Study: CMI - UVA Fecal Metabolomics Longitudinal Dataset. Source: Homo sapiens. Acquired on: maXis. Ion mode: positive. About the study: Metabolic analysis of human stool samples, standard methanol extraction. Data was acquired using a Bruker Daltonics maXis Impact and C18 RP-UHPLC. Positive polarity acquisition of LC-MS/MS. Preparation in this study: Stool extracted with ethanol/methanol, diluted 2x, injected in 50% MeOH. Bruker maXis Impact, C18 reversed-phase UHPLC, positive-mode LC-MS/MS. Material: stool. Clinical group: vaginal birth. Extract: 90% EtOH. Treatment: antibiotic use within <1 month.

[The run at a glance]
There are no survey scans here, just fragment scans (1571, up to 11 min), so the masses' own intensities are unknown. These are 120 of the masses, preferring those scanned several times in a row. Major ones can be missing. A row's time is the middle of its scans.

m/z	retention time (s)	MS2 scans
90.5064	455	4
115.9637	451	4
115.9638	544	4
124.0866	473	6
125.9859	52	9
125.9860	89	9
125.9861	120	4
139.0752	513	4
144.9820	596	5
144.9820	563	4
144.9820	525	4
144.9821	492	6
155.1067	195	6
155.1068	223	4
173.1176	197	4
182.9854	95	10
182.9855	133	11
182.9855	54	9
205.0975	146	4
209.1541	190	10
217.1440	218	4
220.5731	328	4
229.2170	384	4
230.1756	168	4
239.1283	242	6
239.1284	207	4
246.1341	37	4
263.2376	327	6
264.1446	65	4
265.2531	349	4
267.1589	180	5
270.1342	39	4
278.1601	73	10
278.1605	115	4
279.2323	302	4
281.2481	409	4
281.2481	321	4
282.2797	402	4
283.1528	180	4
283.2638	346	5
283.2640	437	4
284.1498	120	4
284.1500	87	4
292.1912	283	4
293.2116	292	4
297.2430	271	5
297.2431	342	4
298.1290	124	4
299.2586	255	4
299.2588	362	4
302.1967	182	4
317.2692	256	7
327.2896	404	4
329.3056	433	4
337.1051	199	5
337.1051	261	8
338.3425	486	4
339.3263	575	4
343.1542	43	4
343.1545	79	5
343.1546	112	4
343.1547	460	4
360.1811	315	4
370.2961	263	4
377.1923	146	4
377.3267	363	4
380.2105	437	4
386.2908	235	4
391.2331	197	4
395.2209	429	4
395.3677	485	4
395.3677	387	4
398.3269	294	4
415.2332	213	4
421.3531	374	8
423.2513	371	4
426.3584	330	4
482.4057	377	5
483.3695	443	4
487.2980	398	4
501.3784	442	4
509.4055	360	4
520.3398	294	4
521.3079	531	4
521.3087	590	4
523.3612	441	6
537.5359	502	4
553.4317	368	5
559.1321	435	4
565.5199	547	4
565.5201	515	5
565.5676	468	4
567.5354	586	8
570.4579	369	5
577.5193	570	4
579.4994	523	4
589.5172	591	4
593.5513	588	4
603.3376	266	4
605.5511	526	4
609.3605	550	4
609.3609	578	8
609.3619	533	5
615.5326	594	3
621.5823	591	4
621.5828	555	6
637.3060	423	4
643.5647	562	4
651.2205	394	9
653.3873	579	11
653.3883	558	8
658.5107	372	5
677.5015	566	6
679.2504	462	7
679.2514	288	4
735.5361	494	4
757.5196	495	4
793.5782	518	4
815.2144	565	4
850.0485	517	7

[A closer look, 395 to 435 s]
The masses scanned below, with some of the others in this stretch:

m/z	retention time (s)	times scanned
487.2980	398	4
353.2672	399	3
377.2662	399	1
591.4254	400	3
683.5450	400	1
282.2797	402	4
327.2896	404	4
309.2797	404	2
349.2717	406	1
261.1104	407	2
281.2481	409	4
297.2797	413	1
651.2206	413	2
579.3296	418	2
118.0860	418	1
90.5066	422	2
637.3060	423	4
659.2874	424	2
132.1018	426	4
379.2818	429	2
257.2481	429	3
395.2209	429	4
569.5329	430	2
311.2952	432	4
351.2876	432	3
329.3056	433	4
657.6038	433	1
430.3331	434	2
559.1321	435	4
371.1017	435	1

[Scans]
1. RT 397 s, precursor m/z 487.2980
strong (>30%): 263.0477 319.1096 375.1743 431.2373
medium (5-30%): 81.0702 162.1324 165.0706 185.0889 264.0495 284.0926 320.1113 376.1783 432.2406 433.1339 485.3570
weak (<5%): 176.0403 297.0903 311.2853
Composition C29H44O4P+; not identified further. This scan alone may not settle the call.

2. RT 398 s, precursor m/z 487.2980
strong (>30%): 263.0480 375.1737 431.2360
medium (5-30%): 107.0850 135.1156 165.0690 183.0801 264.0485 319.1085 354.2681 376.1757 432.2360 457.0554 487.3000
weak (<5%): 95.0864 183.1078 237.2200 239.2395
Composition C29H44O4P+; not identified further. This scan alone may not settle the call.

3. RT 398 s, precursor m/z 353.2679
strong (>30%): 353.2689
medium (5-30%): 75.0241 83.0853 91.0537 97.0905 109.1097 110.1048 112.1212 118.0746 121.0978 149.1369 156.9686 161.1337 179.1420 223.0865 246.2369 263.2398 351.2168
Fragments with one fitting formula: 91.0537 C7H7+, 83.0853 C6H11+. Often a marker: 91.0537 (benzyl or tropylium); isomers are possible.

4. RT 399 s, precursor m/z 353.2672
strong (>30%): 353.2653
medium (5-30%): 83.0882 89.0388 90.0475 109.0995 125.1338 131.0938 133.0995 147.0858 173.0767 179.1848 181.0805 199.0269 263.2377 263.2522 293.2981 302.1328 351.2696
Composition C19H38NaO4+; not identified further. Another ion of the same compound would help confirm this.

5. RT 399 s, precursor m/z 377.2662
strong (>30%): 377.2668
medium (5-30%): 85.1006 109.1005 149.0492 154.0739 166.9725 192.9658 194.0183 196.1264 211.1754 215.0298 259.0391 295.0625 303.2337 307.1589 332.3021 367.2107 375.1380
Fragments with one fitting formula: 109.1005 C8H13+, 85.1006 C6H13+.

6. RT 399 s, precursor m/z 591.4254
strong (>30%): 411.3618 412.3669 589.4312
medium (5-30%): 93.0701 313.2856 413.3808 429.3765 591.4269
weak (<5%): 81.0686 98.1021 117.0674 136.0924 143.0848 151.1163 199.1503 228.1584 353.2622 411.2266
Ion C35H59O7+, likely [M+H]+ of C35H58O7; structure open.
Peak formulas, by exact mass: 93.0701: C7H9+; 411.3618: C29H47O+; 591.4269: C35H59O7+ (precursor)
Structure candidates for C35H58O7 [M+H]+, most likely first: CCC(CCC(C)C1CCC2C3C(=O)C=C4CC(OC5OC(CO)C(O)C(O)C5O)CCC4(C)C3CCC12C)C(C)C 47%; other 53%

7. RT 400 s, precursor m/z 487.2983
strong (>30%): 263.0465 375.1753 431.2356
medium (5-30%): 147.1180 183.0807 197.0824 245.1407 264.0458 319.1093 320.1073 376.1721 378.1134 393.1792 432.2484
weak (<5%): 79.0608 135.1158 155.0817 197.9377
Composition C29H44O4P+; not identified further. This scan alone may not settle the call.

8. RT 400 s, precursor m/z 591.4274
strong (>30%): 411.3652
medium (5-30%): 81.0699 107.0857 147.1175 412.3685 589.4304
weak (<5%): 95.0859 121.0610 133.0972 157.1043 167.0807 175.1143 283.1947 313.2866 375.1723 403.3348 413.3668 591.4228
Composition C35H59O7+; not identified further. This scan alone may not settle the call.

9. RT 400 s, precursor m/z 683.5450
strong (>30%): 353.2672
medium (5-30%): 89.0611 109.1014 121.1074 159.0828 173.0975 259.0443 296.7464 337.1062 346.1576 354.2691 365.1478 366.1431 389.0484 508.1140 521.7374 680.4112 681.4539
Composition C38H76NaO8+; not identified further. This scan alone may not settle the call.

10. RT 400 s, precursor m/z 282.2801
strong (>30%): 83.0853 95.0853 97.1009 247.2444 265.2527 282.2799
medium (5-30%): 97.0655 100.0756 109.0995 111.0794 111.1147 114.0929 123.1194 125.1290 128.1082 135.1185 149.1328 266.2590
Composition C18H36NO+; not identified further.

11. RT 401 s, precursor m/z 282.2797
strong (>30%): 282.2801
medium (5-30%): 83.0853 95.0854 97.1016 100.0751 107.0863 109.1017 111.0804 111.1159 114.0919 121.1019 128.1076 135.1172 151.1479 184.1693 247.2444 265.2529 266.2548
Ion C18H36NO+, likely [M+H]+ of C18H35NO; structure open.
Peak formulas, by exact mass: 83.0853: C6H11+; 95.0854: C7H11+; 97.1016: C7H13+; 100.0751: C5H10NO+; 109.1017: C8H13+; 111.0804: C7H11O+; 111.1159: C8H15+; 114.0919: C6H12NO+; 121.1019: C9H13+; 128.1076: C7H14NO+; 135.1172: C10H15+; 151.1479: C11H19+; 184.1693: C11H22NO+; 265.2529: C18H33O+; 282.2801: C18H36NO+ (precursor)

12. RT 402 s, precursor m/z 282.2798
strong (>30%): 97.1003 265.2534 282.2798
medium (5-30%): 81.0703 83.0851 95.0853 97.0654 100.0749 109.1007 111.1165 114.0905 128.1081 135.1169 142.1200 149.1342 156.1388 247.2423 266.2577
Ion C18H36NO+, likely [M+H]+ of C18H35NO; structure open.
Peak formulas, by exact mass: 81.0703: C6H9+; 83.0851: C6H11+; 95.0853: C7H11+; 97.0654: C6H9O+; 97.1003: C7H13+; 100.0749: C5H10NO+; 109.1007: C8H13+; 111.1165: C8H15+; 114.0905: C6H12NO+; 135.1169: C10H15+; 156.1388: C9H18NO+; 247.2423: C18H31+; 282.2798: C18H36NO+ (precursor)

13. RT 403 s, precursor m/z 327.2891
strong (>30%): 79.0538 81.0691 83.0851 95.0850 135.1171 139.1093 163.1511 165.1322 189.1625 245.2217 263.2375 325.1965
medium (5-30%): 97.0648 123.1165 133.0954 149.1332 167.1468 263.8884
Best ion formula, uncertain: C20H39O3+.

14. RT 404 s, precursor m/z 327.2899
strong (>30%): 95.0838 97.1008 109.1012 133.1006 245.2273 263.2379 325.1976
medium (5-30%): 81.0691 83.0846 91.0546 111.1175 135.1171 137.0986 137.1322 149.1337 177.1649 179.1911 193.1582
Best ion formula, uncertain: C20H39O3+.

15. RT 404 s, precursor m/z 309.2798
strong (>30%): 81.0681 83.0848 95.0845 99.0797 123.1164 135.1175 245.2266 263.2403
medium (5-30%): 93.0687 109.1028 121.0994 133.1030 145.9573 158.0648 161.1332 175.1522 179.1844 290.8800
Ion C20H37O2+, likely [M+H]+ of C20H36O2; structure open. Much of the strong signal is not assigned to this ion.

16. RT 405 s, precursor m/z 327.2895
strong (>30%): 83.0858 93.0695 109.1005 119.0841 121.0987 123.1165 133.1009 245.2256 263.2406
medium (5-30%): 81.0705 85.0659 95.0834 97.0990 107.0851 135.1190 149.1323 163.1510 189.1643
Tentatively the lipid FA 18:1;O ethyl ester (C20H38O3, [M+H]+).

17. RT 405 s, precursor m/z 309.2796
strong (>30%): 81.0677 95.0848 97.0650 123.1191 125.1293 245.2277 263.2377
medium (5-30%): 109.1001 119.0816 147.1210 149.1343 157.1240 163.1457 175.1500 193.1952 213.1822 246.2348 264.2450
Composition C20H37O2+; not identified further.

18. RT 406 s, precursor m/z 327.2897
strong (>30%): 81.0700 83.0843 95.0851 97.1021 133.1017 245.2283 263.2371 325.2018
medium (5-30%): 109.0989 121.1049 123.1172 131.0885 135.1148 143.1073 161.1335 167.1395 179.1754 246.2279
Composition C20H39O3+; not identified further.

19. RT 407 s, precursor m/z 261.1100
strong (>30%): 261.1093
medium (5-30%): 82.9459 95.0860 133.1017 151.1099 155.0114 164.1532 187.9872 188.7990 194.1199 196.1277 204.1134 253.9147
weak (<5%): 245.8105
Best ion formula, uncertain: C13H18NaO4+. This scan alone may not settle the call.

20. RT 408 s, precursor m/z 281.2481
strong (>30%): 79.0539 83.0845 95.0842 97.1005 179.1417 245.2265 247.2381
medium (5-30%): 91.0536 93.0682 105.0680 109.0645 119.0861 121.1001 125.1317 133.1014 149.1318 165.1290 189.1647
Composition C18H33O2+; not identified further.

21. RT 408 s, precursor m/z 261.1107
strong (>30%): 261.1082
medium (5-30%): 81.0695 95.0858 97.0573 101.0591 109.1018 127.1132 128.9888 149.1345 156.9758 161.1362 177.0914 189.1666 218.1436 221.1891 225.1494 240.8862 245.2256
Best ion formula, uncertain: C13H18NaO4+. This scan alone may not settle the call.

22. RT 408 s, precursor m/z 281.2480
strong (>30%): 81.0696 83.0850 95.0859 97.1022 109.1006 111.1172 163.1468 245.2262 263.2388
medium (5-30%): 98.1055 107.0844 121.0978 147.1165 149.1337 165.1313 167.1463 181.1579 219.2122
Composition C18H33O2+; not identified further. This scan alone may not settle the call.
Peak formulas, by exact mass: 81.0696: C6H9+; 83.0850: C6H11+; 95.0859: C7H11+; 107.0844: C8H11+; 109.1006: C8H13+; 111.1172: C8H15+; 147.1165: C11H15+; 163.1468: C12H19+; 181.1579: C12H21O+; 245.2262: C18H29+

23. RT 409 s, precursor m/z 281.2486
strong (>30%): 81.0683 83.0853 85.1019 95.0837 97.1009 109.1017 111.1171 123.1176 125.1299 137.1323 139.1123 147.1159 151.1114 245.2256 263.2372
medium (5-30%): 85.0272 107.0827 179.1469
Composition C18H33O2+; not identified further.
Peak formulas, by exact mass: 83.0853: C6H11+; 85.1019: C6H13+; 97.1009: C7H13+; 109.1017: C8H13+; 111.1171: C8H15+; 137.1323: C10H17+; 139.1123: C9H15O+; 147.1159: C11H15+; 151.1114: C10H15O+; 245.2256: C18H29+; 263.2372: C18H31O+

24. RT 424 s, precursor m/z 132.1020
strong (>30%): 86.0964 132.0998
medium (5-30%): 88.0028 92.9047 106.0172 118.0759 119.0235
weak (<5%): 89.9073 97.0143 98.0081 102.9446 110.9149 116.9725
Ion C6H14NO2+, likely [M+H]+ of C6H13NO2; structure open.
Peak formulas, by exact mass: 86.0964: C5H12N+
Structure candidates for C6H13NO2 [M+H]+, most likely first: Leucine, CC(C)CC(N)C(=O)O 13%; Isoleucine, CCC(C)C(N)C(=O)O 6%; Norleucine, CCCCC(N)C(=O)O 4%; other 77%

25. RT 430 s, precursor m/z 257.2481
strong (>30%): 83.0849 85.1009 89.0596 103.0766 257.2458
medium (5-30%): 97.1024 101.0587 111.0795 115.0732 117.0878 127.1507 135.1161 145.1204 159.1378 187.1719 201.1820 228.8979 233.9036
Composition C16H33O2+; not identified further. Class: Fatty Acyls.
Peak formulas, by exact mass: 83.0849: C6H11+; 85.1009: C6H13+; 101.0587: C5H9O2+; 111.0795: C7H11O+; 135.1161: C10H15+; 159.1378: C9H19O2+; 257.2458: C16H33O2+ (precursor)
Structure candidates for C16H32O2 [M+H]+, most likely first: Methyl pentadecanoate, CCCCCCCCCCCCCCC(=O)OC 14%; Palmitic acid, CCCCCCCCCCCCCCCC(=O)O 4%; Ethyl myristate, CCCCCCCCCCCCCC(=O)OCC 4%; other 78%

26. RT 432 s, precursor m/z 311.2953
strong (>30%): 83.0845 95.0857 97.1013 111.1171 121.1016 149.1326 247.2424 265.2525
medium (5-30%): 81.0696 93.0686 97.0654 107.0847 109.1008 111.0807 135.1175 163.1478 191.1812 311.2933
Ion C20H39O2+, likely [M+H]+ of C20H38O2; structure open.
Peak formulas, by exact mass: 81.0696: C6H9+; 83.0845: C6H11+; 95.0857: C7H11+; 97.0654: C6H9O+; 97.1013: C7H13+; 107.0847: C8H11+; 109.1008: C8H13+; 111.0807: C7H11O+; 111.1171: C8H15+; 121.1016: C9H13+; 149.1326: C11H17+; 163.1478: C12H19+; 247.2424: C18H31+; 265.2525: C18H33O+; 311.2933: C20H39O2+ (precursor)

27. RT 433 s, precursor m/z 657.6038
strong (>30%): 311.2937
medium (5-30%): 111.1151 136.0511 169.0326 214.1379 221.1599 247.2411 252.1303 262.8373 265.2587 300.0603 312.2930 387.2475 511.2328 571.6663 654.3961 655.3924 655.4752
Best ion formula, uncertain: C40H81O6+.
Peak formulas, by exact mass: 247.2411: C18H31+; 311.2937: C20H39O2+

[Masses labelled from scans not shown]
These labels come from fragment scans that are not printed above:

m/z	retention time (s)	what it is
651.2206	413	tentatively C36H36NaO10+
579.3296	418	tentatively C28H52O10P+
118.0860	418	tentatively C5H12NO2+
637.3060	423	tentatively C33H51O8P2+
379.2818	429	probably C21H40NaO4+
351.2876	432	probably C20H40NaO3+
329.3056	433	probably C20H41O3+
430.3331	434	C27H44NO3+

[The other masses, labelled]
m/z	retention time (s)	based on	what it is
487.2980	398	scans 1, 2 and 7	probably C29H44O4P+
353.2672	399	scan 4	probably C19H38NaO4+
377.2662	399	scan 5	no label
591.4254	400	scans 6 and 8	probably C35H58O7 [M+H]+
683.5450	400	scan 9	probably C38H76NaO8+
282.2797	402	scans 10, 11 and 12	probably C18H35NO [M+H]+
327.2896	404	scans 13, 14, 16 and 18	tentatively FA 18:1;O ethyl ester, C20H38O3 [M+H]+
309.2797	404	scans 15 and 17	probably C20H36O2 [M+H]+ (the spectrum may be mixed)
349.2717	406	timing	probably [M+Na]+ of the molecule that gives 327.2896 (tentatively FA 18:1;O ethyl ester)
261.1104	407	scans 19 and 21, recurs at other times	tentatively C13H18NaO4+ (perhaps background, or a peak's tail)
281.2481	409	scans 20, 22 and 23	probably C18H33O2+
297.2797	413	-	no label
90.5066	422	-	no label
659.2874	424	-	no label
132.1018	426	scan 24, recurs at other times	probably C6H13NO2 [M+H]+ (perhaps background, or a peak's tail)
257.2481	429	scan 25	C16H33O2+
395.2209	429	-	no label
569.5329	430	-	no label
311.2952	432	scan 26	probably C20H38O2 [M+H]+
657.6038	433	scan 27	tentatively C40H81O6+
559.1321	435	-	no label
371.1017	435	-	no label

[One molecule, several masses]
- At 404 s, 2 masses probably come from one molecule, tentatively FA 18:1;O ethyl ester (C20H38O3): 327.2896 [M+H]+ and 349.2717 [M+Na]+.